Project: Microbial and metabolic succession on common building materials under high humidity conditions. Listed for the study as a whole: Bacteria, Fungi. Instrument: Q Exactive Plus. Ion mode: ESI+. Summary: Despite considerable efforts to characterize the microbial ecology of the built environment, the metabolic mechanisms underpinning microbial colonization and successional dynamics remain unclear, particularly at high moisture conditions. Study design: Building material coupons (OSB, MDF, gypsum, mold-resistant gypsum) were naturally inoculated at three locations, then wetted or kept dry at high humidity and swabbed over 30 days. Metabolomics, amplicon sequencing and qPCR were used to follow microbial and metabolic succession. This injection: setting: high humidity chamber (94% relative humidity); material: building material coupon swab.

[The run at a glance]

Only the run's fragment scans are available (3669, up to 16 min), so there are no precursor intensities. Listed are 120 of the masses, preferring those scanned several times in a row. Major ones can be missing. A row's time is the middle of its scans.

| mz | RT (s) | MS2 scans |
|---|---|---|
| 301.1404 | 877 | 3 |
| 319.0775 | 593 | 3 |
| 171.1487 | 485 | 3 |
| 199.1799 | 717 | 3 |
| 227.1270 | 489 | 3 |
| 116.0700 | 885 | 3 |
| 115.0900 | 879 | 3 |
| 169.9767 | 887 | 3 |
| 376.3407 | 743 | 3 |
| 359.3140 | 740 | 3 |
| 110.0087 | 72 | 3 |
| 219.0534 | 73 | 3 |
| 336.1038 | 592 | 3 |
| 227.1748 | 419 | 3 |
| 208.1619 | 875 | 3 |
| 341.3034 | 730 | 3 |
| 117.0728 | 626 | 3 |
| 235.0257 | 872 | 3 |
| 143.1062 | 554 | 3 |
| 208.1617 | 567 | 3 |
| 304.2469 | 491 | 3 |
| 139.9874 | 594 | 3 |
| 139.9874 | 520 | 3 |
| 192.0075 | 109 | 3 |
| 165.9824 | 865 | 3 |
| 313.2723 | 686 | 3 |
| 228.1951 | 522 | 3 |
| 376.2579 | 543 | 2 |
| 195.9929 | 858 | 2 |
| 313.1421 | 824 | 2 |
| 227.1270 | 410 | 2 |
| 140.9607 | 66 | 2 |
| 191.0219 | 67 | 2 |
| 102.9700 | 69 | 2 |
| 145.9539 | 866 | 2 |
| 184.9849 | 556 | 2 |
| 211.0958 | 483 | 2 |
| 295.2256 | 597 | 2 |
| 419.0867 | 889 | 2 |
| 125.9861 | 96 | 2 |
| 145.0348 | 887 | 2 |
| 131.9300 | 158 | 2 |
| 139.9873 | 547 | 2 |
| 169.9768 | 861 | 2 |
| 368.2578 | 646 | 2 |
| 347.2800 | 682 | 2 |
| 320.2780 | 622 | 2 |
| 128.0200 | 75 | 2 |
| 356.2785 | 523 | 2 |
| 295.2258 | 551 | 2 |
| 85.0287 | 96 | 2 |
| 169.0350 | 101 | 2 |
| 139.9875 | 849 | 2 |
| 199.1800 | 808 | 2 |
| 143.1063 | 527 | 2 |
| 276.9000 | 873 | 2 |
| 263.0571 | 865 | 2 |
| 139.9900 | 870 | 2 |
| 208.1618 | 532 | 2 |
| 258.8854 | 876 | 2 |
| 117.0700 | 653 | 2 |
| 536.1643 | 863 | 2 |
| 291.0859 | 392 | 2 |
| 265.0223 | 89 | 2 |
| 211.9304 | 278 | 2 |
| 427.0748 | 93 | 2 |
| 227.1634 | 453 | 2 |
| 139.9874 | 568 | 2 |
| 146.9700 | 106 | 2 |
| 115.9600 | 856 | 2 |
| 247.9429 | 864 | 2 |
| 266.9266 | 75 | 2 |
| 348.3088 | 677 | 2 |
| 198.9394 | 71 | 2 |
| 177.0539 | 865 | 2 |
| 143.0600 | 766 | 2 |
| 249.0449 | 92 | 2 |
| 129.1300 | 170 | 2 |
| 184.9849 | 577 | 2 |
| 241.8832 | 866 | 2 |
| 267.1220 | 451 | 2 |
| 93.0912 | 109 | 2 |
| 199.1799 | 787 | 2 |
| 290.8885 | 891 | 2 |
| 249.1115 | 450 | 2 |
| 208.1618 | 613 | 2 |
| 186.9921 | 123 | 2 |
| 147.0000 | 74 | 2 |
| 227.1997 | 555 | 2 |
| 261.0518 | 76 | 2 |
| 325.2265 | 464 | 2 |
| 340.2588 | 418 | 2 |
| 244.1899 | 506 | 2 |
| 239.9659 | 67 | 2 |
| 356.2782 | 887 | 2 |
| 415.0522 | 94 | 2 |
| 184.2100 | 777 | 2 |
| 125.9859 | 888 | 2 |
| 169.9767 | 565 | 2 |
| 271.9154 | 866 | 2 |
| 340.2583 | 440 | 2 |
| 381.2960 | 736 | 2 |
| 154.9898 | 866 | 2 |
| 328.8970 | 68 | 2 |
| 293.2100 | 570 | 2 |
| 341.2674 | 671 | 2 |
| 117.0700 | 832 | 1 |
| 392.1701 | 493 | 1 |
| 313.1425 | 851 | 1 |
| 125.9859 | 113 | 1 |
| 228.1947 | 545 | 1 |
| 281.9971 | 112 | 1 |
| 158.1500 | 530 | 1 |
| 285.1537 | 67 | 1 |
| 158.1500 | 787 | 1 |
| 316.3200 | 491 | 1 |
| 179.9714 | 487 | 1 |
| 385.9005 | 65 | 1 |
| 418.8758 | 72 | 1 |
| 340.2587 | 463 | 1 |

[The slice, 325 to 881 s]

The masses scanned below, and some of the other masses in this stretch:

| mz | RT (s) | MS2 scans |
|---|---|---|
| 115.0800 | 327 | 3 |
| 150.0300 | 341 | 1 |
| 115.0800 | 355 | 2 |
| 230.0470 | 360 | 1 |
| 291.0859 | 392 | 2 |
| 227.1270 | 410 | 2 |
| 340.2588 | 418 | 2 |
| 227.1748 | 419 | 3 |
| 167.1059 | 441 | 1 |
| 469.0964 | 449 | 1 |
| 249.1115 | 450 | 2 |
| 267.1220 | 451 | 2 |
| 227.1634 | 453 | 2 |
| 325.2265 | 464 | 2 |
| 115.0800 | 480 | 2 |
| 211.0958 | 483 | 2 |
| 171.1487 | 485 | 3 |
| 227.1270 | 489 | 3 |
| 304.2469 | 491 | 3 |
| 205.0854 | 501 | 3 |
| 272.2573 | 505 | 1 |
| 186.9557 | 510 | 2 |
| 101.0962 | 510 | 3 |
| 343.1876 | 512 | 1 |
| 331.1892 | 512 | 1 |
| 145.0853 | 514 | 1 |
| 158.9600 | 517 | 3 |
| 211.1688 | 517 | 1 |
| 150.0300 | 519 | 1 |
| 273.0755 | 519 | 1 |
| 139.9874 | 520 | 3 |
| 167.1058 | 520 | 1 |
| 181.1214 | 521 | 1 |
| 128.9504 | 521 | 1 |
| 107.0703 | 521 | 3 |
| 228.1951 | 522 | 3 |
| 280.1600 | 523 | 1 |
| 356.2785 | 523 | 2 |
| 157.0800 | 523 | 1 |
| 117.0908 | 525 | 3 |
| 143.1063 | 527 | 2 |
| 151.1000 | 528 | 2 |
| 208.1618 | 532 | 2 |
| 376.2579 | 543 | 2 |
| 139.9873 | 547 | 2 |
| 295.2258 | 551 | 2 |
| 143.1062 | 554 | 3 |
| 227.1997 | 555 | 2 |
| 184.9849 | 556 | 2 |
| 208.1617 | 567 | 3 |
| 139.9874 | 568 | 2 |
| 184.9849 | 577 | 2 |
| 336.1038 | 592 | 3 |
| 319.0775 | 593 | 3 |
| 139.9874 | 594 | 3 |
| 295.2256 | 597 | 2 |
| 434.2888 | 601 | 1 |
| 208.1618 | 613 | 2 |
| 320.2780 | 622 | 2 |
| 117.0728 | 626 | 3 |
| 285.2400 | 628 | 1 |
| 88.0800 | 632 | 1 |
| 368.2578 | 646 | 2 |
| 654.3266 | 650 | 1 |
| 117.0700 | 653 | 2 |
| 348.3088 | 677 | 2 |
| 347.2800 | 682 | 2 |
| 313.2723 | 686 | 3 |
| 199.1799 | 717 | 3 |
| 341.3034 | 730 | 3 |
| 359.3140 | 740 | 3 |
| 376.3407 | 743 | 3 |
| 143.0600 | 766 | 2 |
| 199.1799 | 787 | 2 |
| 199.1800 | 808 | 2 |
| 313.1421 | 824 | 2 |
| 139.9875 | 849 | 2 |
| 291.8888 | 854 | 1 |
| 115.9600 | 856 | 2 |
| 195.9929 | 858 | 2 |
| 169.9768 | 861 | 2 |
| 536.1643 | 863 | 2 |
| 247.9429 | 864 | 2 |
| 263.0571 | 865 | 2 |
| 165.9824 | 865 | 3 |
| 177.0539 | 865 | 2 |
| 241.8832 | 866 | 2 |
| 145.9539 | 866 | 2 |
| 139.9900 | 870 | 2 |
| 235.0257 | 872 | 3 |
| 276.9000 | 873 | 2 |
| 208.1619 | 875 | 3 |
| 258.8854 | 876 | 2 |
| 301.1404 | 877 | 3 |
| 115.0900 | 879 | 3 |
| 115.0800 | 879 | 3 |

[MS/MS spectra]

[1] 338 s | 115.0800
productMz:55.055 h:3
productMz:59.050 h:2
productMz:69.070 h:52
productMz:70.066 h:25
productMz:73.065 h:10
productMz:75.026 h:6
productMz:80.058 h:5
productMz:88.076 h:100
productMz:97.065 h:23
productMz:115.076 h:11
No annotation.

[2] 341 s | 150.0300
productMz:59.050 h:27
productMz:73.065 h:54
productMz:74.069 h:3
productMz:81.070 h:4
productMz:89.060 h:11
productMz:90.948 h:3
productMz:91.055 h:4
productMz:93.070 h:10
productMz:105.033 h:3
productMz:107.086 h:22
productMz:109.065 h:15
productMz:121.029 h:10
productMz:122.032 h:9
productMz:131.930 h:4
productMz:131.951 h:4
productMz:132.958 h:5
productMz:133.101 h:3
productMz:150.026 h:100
No annotation.

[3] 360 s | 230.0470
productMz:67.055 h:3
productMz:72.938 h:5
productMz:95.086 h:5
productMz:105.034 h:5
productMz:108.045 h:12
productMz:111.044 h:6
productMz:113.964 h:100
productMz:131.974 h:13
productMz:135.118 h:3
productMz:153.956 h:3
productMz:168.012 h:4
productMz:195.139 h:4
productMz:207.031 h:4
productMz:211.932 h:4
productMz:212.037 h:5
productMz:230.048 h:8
Assigned ions: 131.974 C3H2NO3S+, 113.964 C3NO2S+, 108.045 C6H6NO+. Ion C9H12NO4S+; neutral C9H11NO4S, RDBE 5; structure open.

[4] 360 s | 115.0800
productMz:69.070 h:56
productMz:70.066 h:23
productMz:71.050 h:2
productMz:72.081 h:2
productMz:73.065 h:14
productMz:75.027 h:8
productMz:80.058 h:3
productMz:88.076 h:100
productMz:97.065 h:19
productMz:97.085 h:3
Not annotated.

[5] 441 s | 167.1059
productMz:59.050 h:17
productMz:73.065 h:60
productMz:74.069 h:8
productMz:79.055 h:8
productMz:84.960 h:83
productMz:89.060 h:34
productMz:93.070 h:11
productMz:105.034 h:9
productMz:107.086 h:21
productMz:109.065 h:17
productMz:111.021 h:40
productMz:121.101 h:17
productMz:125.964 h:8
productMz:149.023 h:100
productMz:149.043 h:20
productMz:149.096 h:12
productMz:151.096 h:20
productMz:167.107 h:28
Neutral losses: H2O to 149.096, CH2O2 to 121.101, C2H4O2 to 107.086, C6H6 to 89.060. Ion formula probably C10H15O2+. Much of the strong signal is not assigned to this ion.

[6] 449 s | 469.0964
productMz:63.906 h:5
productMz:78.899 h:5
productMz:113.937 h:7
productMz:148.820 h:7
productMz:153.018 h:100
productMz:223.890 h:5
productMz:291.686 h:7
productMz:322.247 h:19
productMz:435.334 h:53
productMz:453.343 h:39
C20H21O13+; most likely C20H20O13 as [M+H]+. No structure assigned. Much of the strong signal is not assigned to this ion.

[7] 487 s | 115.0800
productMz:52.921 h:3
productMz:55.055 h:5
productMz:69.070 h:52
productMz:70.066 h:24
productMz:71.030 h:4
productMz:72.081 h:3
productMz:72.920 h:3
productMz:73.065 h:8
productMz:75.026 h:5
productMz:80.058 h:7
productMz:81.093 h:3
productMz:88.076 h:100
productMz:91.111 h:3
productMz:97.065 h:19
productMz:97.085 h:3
Unknown.

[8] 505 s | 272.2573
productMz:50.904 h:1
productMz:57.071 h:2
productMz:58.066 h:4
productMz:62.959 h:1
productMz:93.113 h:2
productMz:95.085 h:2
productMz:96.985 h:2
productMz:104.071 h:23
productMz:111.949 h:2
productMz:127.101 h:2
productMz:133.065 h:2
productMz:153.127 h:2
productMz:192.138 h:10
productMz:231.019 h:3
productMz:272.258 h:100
C16H34NO2+; most likely C16H33NO2 as [M+H]+. No structure assigned. Confidence 0.86. Likely class: Carboxylic acids and derivatives.
Possible structures (probability): 2-(Dodecyldimethylammonio)acetate, CCCCCCCCCCCC[N+](C)(C)CC(=O)[O-] as [M+H]+, p=0.36; dodecyl 2-(dimethylamino)acetate, CCCCCCCCCCCCOC(=O)CN(C)C as [M+H]+, p=0.06; Dodecyl methacrylate, C=C(C)C(=O)OCCCCCCCCCCCC as [M+NH4]+, p=0.04; something else, p=0.54

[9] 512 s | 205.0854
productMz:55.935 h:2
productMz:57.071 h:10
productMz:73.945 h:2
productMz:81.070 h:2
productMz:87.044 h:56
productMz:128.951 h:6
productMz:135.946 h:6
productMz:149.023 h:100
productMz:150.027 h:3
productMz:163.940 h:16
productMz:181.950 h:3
Neutral losses: C4H8 to 149.023. Peaks explained: 149.023 C8H5O3+, 87.044 C4H7O2+, 57.071 C4H9+. [M+H-H2O]+ of C12H14O4; best candidate, uncertain: Monobutyl phthalate, CCCCOC(=O)c1ccccc1C(=O)O. Confidence 0.65.
Possible structures for C12H14O4 [M+H-H2O]+ (probability): Monobutyl phthalate, CCCCOC(=O)c1ccccc1C(=O)O, p=0.65; something else, p=0.35

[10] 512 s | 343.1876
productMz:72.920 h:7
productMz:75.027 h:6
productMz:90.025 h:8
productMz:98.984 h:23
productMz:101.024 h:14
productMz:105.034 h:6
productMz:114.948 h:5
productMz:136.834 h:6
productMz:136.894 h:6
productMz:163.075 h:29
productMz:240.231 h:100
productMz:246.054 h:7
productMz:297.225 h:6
Ion formula C19H28NaO4+; adduct and structure open. Another ion of the same compound would help confirm this. Much of the strong signal is not assigned to this ion.

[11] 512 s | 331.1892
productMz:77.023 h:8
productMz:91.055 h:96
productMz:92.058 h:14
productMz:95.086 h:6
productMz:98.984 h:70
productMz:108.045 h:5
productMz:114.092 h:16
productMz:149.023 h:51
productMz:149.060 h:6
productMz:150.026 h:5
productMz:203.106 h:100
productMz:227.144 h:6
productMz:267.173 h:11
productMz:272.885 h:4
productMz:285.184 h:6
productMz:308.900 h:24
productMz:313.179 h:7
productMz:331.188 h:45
Neutral losses: CH2O2 + H2O to 267.173. Likely 15-Hydroxy-7-oxodehydroabietic acid, CC(C)(O)c1ccc2c(c1)C(=O)CC1C(C)(C(=O)O)CCCC21C (C20H26O4, [M+H]+). Confidence 0.71. Likely class: Prenol lipids.
Possible structures for C20H26O4 [M+H]+ (probability): 15-Hydroxy-7-oxodehydroabietic acid, CC(C)(O)c1ccc2c(c1)C(=O)CC1C(C)(C(=O)O)CCCC21C, p=0.71; something else, p=0.29

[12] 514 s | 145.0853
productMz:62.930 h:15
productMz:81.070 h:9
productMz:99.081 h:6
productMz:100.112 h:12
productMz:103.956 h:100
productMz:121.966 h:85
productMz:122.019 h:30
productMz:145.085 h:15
Ion formula probably C7H13O3+. A better scan would help confirm this. Much of the strong signal is not assigned to this ion.

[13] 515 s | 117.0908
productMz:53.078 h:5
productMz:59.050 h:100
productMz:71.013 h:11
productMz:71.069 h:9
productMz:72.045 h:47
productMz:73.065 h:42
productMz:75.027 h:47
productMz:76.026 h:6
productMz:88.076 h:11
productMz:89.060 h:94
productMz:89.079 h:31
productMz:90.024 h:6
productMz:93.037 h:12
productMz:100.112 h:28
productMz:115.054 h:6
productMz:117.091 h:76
Neutral losses: C2H4 to 89.060. Ion formula probably C6H13O2+. May be an in-source fragment. Confidence 0.76.

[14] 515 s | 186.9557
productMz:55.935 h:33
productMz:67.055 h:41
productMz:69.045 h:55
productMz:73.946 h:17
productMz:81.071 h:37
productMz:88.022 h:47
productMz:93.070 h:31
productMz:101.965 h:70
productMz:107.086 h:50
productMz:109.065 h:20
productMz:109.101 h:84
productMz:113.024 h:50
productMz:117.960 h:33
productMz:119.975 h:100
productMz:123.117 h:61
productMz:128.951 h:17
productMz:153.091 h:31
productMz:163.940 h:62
Reads as inorganic or metal-containing ion. A better scan would help confirm this. Confidence 0.78.

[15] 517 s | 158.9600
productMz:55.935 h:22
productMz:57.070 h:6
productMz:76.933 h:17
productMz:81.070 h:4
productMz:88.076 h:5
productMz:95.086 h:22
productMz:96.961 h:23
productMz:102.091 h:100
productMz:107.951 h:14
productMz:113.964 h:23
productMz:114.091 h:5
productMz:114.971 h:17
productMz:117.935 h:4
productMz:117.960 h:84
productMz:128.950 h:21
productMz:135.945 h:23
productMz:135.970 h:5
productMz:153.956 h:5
Reads as inorganic or metal-containing ion. Confidence 0.80.

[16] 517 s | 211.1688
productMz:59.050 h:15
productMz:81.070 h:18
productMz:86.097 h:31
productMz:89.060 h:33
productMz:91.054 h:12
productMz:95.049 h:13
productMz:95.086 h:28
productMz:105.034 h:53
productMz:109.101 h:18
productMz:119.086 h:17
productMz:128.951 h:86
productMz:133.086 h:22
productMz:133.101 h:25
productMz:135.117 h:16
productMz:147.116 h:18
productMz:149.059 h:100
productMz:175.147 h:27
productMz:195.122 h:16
Neutral losses: 2 H2O to 175.147. By mass alone: 135.117 C10H15+, 109.101 C8H13+, 95.086 C7H11+, 89.060 C4H9O2+, 81.070 C6H9+. Often a marker: 89.060 (polyethylene glycol unit); isomers are possible.

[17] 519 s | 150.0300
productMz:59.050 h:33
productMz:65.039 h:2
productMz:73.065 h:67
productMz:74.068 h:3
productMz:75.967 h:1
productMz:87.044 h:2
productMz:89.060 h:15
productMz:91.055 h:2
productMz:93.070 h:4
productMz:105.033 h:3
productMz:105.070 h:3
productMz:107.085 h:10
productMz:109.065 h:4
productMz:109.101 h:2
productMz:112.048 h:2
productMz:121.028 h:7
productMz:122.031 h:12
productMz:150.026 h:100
No annotation.

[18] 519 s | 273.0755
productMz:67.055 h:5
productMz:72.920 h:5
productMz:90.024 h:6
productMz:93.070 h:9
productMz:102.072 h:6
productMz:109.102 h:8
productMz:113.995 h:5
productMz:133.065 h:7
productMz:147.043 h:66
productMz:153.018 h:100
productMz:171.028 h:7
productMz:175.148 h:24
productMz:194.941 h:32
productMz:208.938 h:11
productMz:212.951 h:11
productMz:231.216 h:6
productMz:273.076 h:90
Peaks explained: 153.018 C7H5O4+, 147.043 C9H7O2+. [M+H]+ of C15H12O5; a weak lead is naringenin, O=C1CC(c2ccc(O)cc2)Oc2cc(O)cc(O)c21 or something close to it. Confidence 0.60.
Possible structures for C15H12O5 [M+H]+ (probability): naringenin, O=C1CC(c2ccc(O)cc2)Oc2cc(O)cc(O)c21, p=0.27; Naringenin chalcone, O=C(C=Cc1ccc(O)cc1)c1c(O)cc(O)cc1O, p=0.10; something else, p=0.63

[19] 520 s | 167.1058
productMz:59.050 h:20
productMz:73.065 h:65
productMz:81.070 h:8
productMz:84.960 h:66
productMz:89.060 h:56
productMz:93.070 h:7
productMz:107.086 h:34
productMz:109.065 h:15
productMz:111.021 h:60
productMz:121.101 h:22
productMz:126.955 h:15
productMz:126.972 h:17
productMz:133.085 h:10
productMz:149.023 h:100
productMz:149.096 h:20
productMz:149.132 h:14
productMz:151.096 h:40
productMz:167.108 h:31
Neutral losses: H2O to 149.096, CH2O2 to 121.101, C2H4O2 to 107.086, C6H6 to 89.060. Assigned product ions: 121.101 C9H13+, 107.086 C8H11+, 73.065 C4H9O+. Ion formula probably C10H15O2+. Much of the strong signal is not assigned to this ion.

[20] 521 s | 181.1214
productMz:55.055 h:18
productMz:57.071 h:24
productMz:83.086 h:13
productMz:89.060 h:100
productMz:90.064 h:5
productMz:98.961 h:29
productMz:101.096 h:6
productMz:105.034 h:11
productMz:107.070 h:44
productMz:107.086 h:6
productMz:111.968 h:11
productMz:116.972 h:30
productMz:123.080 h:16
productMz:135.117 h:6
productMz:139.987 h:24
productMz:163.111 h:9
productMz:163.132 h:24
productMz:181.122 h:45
C11H17O2+; most likely C11H16O2 as [M+H]+. No structure assigned.

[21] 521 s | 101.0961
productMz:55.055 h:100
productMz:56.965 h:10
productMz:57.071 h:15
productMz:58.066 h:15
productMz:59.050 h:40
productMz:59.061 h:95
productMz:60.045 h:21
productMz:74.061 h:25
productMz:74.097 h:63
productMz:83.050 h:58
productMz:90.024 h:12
Neutral losses: C3H6 to 59.050, C2H6O to 55.055. C6H13O+; most likely C6H12O as [M+H]+. No structure assigned.

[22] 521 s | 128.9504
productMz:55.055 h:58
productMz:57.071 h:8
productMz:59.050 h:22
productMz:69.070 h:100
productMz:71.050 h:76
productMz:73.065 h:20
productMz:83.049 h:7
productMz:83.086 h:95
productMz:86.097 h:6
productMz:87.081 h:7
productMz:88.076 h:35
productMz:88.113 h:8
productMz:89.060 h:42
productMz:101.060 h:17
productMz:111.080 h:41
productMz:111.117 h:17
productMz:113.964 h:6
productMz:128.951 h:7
Unassigned.

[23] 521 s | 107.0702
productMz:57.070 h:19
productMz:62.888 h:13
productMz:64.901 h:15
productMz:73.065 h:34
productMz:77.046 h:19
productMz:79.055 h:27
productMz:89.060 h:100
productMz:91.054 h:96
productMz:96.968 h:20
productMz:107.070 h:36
Neutral losses: H2O to 89.060. C4H11O3+; most likely C4H10O3 as [M+H]+. No structure assigned.

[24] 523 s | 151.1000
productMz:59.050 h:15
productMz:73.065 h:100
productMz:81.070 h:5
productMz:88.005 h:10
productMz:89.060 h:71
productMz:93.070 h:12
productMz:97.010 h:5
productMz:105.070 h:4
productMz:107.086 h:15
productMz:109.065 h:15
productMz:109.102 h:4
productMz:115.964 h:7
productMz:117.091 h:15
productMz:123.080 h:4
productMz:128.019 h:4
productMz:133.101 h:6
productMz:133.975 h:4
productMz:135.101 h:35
By mass alone: 107.086 C8H11+, 93.070 C7H9+.

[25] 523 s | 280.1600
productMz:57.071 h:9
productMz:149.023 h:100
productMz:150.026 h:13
C16H23O4+; most likely C16H22O4 as [M+H]+. No structure assigned. Confidence 0.88. Likely class: Benzene and substituted derivatives. What was isolated is the M+1 isotope of that ion.

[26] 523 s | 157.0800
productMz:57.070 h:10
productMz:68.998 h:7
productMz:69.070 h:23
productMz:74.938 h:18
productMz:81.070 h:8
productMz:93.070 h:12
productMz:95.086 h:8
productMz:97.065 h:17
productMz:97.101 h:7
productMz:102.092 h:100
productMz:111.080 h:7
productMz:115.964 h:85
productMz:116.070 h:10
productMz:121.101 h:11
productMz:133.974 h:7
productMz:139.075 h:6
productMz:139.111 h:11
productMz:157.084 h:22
By mass alone: 95.086 C7H11+, 93.070 C7H9+, 81.070 C6H9+, 69.070 C5H9+, 57.070 C4H9+.

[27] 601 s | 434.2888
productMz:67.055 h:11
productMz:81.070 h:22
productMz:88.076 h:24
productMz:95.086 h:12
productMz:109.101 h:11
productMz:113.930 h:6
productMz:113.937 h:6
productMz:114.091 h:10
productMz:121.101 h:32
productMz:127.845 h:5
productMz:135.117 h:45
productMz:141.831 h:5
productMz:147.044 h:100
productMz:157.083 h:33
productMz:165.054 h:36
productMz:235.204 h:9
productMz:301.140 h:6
Ion formula C25H40NO5+; adduct and structure open. Confidence 0.99.

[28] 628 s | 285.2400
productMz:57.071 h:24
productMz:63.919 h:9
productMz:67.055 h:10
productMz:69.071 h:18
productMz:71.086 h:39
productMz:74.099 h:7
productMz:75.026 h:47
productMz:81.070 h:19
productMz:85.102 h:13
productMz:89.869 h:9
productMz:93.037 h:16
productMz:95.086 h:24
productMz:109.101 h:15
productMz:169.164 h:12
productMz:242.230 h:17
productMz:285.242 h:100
Fragments: 71.086 C5H11+, 57.071 C4H9+. Ion formula C17H33O3+; adduct and structure open. Confidence 1.00. Likely class: Glycerolipids.

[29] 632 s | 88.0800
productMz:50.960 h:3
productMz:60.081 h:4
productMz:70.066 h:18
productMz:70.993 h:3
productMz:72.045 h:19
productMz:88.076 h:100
Unknown.

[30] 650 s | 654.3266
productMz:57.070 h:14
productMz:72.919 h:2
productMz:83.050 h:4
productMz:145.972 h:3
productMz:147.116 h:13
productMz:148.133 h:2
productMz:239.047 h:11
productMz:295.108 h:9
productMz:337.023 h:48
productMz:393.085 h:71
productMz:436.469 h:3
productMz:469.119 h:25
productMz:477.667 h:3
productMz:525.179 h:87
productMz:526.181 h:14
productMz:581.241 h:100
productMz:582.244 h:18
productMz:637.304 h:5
Fragments: 581.241 C29H43O8P2+, 525.179 C25H35O8P2+. Likely CC(C)(C)c1ccc(OP2(=O)OCC3(CO2)COP(=O)(Oc2ccc(C(C)(C)C)cc2C(C)(C)C)OC3)c(C(C)(C)C)c1 (C33H50O8P2, [M+NH4]+). Confidence 0.71.
Possible structures for C33H50O8P2 [M+NH4]+ (probability): CC(C)(C)c1ccc(OP2(=O)OCC3(CO2)COP(=O)(Oc2ccc(C(C)(C)C)cc2C(C)(C)C)OC3)c(C(C)(C)C)c1, p=0.71; something else, p=0.29

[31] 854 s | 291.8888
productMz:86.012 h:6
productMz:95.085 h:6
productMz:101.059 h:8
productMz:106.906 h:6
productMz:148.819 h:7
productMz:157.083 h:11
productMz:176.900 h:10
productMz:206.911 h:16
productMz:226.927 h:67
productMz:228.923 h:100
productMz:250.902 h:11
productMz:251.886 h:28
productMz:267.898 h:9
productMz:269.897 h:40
Reads as inorganic or metal-containing ion. A better scan would help confirm this. Confidence 0.77.

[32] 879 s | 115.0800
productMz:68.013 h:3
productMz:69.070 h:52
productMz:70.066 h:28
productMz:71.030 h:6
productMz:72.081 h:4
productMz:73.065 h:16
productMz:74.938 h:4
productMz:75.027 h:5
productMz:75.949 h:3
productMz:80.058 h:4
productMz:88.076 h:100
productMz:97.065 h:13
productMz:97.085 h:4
Unknown.

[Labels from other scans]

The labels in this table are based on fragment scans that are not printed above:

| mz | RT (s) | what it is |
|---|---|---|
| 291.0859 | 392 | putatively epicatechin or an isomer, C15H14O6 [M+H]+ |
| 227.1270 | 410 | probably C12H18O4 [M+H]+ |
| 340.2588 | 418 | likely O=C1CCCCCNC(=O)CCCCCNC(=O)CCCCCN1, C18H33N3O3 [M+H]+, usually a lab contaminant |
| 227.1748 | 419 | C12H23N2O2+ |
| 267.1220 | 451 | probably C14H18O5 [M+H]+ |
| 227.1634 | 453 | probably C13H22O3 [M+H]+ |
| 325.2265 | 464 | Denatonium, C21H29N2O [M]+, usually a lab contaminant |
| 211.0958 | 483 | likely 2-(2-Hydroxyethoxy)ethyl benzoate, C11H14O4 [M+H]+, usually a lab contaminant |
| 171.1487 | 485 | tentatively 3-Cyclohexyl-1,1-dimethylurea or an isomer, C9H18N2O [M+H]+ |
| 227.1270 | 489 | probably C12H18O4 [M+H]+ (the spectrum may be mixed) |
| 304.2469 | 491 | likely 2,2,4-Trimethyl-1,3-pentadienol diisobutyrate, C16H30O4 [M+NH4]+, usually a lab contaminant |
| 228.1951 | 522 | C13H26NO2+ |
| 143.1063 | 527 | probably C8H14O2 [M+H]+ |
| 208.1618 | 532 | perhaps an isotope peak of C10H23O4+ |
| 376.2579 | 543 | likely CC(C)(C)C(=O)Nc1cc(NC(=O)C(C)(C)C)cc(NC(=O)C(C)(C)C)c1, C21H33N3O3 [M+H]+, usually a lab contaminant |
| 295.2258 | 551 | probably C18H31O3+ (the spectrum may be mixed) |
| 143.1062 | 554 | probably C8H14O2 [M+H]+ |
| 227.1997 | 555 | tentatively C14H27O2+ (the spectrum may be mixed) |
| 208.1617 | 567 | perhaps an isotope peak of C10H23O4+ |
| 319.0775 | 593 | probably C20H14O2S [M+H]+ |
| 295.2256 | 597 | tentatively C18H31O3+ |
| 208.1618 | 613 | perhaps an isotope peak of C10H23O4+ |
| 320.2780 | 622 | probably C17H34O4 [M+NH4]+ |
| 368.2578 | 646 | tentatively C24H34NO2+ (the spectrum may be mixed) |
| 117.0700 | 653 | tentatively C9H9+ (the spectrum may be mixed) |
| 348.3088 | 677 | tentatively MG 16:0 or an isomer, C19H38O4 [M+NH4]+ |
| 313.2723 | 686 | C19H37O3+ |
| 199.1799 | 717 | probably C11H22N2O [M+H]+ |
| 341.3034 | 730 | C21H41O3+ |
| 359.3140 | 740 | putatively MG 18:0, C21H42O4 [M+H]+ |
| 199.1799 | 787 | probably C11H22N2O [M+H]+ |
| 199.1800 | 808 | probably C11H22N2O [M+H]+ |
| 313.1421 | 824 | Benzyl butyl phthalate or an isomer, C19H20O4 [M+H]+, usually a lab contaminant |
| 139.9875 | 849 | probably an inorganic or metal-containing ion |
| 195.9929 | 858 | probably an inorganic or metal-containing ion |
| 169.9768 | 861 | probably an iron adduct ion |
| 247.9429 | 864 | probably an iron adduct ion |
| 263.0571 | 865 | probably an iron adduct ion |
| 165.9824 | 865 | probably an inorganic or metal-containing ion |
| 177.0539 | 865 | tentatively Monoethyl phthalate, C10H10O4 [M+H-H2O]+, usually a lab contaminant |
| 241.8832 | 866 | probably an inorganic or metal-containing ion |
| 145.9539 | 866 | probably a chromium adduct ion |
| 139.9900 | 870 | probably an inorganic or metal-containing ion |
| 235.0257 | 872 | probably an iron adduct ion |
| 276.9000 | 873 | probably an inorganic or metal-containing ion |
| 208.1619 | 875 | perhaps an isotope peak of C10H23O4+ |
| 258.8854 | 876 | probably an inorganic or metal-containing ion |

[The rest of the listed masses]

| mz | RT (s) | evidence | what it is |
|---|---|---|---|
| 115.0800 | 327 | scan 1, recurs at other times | unlabelled (perhaps background, or a peak's tail) |
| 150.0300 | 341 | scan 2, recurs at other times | unlabelled (perhaps background, or a peak's tail) |
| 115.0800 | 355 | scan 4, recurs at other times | unlabelled (perhaps background, or a peak's tail) |
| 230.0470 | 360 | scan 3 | C9H12NO4S+ |
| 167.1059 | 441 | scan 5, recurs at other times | tentatively C10H15O2+ (the spectrum may be mixed) (perhaps background, or a peak's tail) |
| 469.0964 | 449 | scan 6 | probably C20H20O13 [M+H]+ (the spectrum may be mixed) |
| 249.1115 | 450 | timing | probably [M+H-H2O]+ of the molecule that gives 267.1220 (C14H18O5) |
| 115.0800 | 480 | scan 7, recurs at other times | unlabelled (perhaps background, or a peak's tail) |
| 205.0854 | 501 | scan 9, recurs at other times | tentatively Monobutyl phthalate, C12H14O4 [M+H-H2O]+, usually a lab contaminant (perhaps background, or a peak's tail) |
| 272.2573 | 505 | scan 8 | probably C16H33NO2 [M+H]+ |
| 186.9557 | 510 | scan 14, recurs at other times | probably an inorganic or metal-containing ion (perhaps background, or a peak's tail) |
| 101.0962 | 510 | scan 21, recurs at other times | probably C6H12O [M+H]+ (perhaps background, or a peak's tail) |
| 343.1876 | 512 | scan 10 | probably C19H28NaO4+ (the spectrum may be mixed) |
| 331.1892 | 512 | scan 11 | likely 15-Hydroxy-7-oxodehydroabietic acid, C20H26O4 [M+H]+ |
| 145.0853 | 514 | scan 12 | tentatively C7H13O3+ (the spectrum may be mixed) |
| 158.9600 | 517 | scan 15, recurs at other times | probably an inorganic or metal-containing ion (perhaps background, or a peak's tail) |
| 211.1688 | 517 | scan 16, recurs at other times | unlabelled (perhaps background, or a peak's tail) |
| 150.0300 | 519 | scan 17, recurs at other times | unlabelled (perhaps background, or a peak's tail) |
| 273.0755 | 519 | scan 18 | tentatively naringenin or an isomer, C15H12O5 [M+H]+ |
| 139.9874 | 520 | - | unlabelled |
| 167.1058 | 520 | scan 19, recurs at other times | tentatively C10H15O2+ (the spectrum may be mixed) (perhaps background, or a peak's tail) |
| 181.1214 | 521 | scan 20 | probably C11H16O2 [M+H]+ |
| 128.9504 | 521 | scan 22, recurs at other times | unlabelled (perhaps background, or a peak's tail) |
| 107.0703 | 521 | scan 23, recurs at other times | probably C4H10O3 [M+H]+ (perhaps background, or a peak's tail) |
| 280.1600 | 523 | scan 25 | perhaps an isotope peak of C16H23O4+ |
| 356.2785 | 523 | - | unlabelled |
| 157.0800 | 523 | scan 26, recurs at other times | unlabelled (perhaps background, or a peak's tail) |
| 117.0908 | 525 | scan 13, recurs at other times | tentatively C6H13O2+ (perhaps background, or a peak's tail) |
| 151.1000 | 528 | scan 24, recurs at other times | unlabelled (perhaps background, or a peak's tail) |
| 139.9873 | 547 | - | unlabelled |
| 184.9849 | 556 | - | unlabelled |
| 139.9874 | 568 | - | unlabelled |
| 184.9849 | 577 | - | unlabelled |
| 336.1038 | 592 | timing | probably [M+NH4]+ of the molecule that gives 319.0775 (C20H14O2S) |
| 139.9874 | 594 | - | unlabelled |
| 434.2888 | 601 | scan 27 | C25H40NO5+ |
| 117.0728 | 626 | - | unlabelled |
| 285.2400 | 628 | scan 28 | C17H33O3+ |
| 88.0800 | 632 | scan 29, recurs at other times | unlabelled (perhaps background, or a peak's tail) |
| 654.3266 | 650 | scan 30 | likely CC(C)(C)c1ccc(OP2(=O)OCC3(CO2)COP(=O)(Oc2ccc(C(C)(C)C)cc2C(C)(C)C)OC3)c(C(C)(C)C)c1, C33H50O8P2 [M+NH4]+, usually a lab contaminant |
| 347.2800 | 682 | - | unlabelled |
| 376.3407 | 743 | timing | probably [M+NH4]+ of the molecule that gives 359.3140 (putatively MG 18:0) |
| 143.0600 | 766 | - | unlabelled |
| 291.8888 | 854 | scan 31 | probably an inorganic or metal-containing ion |
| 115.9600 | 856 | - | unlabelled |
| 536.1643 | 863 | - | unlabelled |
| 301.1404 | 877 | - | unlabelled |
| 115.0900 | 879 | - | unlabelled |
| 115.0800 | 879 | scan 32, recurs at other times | unlabelled (perhaps background, or a peak's tail) |

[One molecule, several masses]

- At 451 s, 2 masses probably come from one molecule, C14H18O5: 267.1220 [M+H]+ and 249.1115 [M+H-H2O]+.
- At 593 s, 2 masses probably come from one molecule, C20H14O2S: 319.0775 [M+H]+ and 336.1038 [M+NH4]+.
- At 740 s, 2 masses probably come from one molecule, putatively MG 18:0 (C21H42O4): 359.3140 [M+H]+ and 376.3407 [M+NH4]+.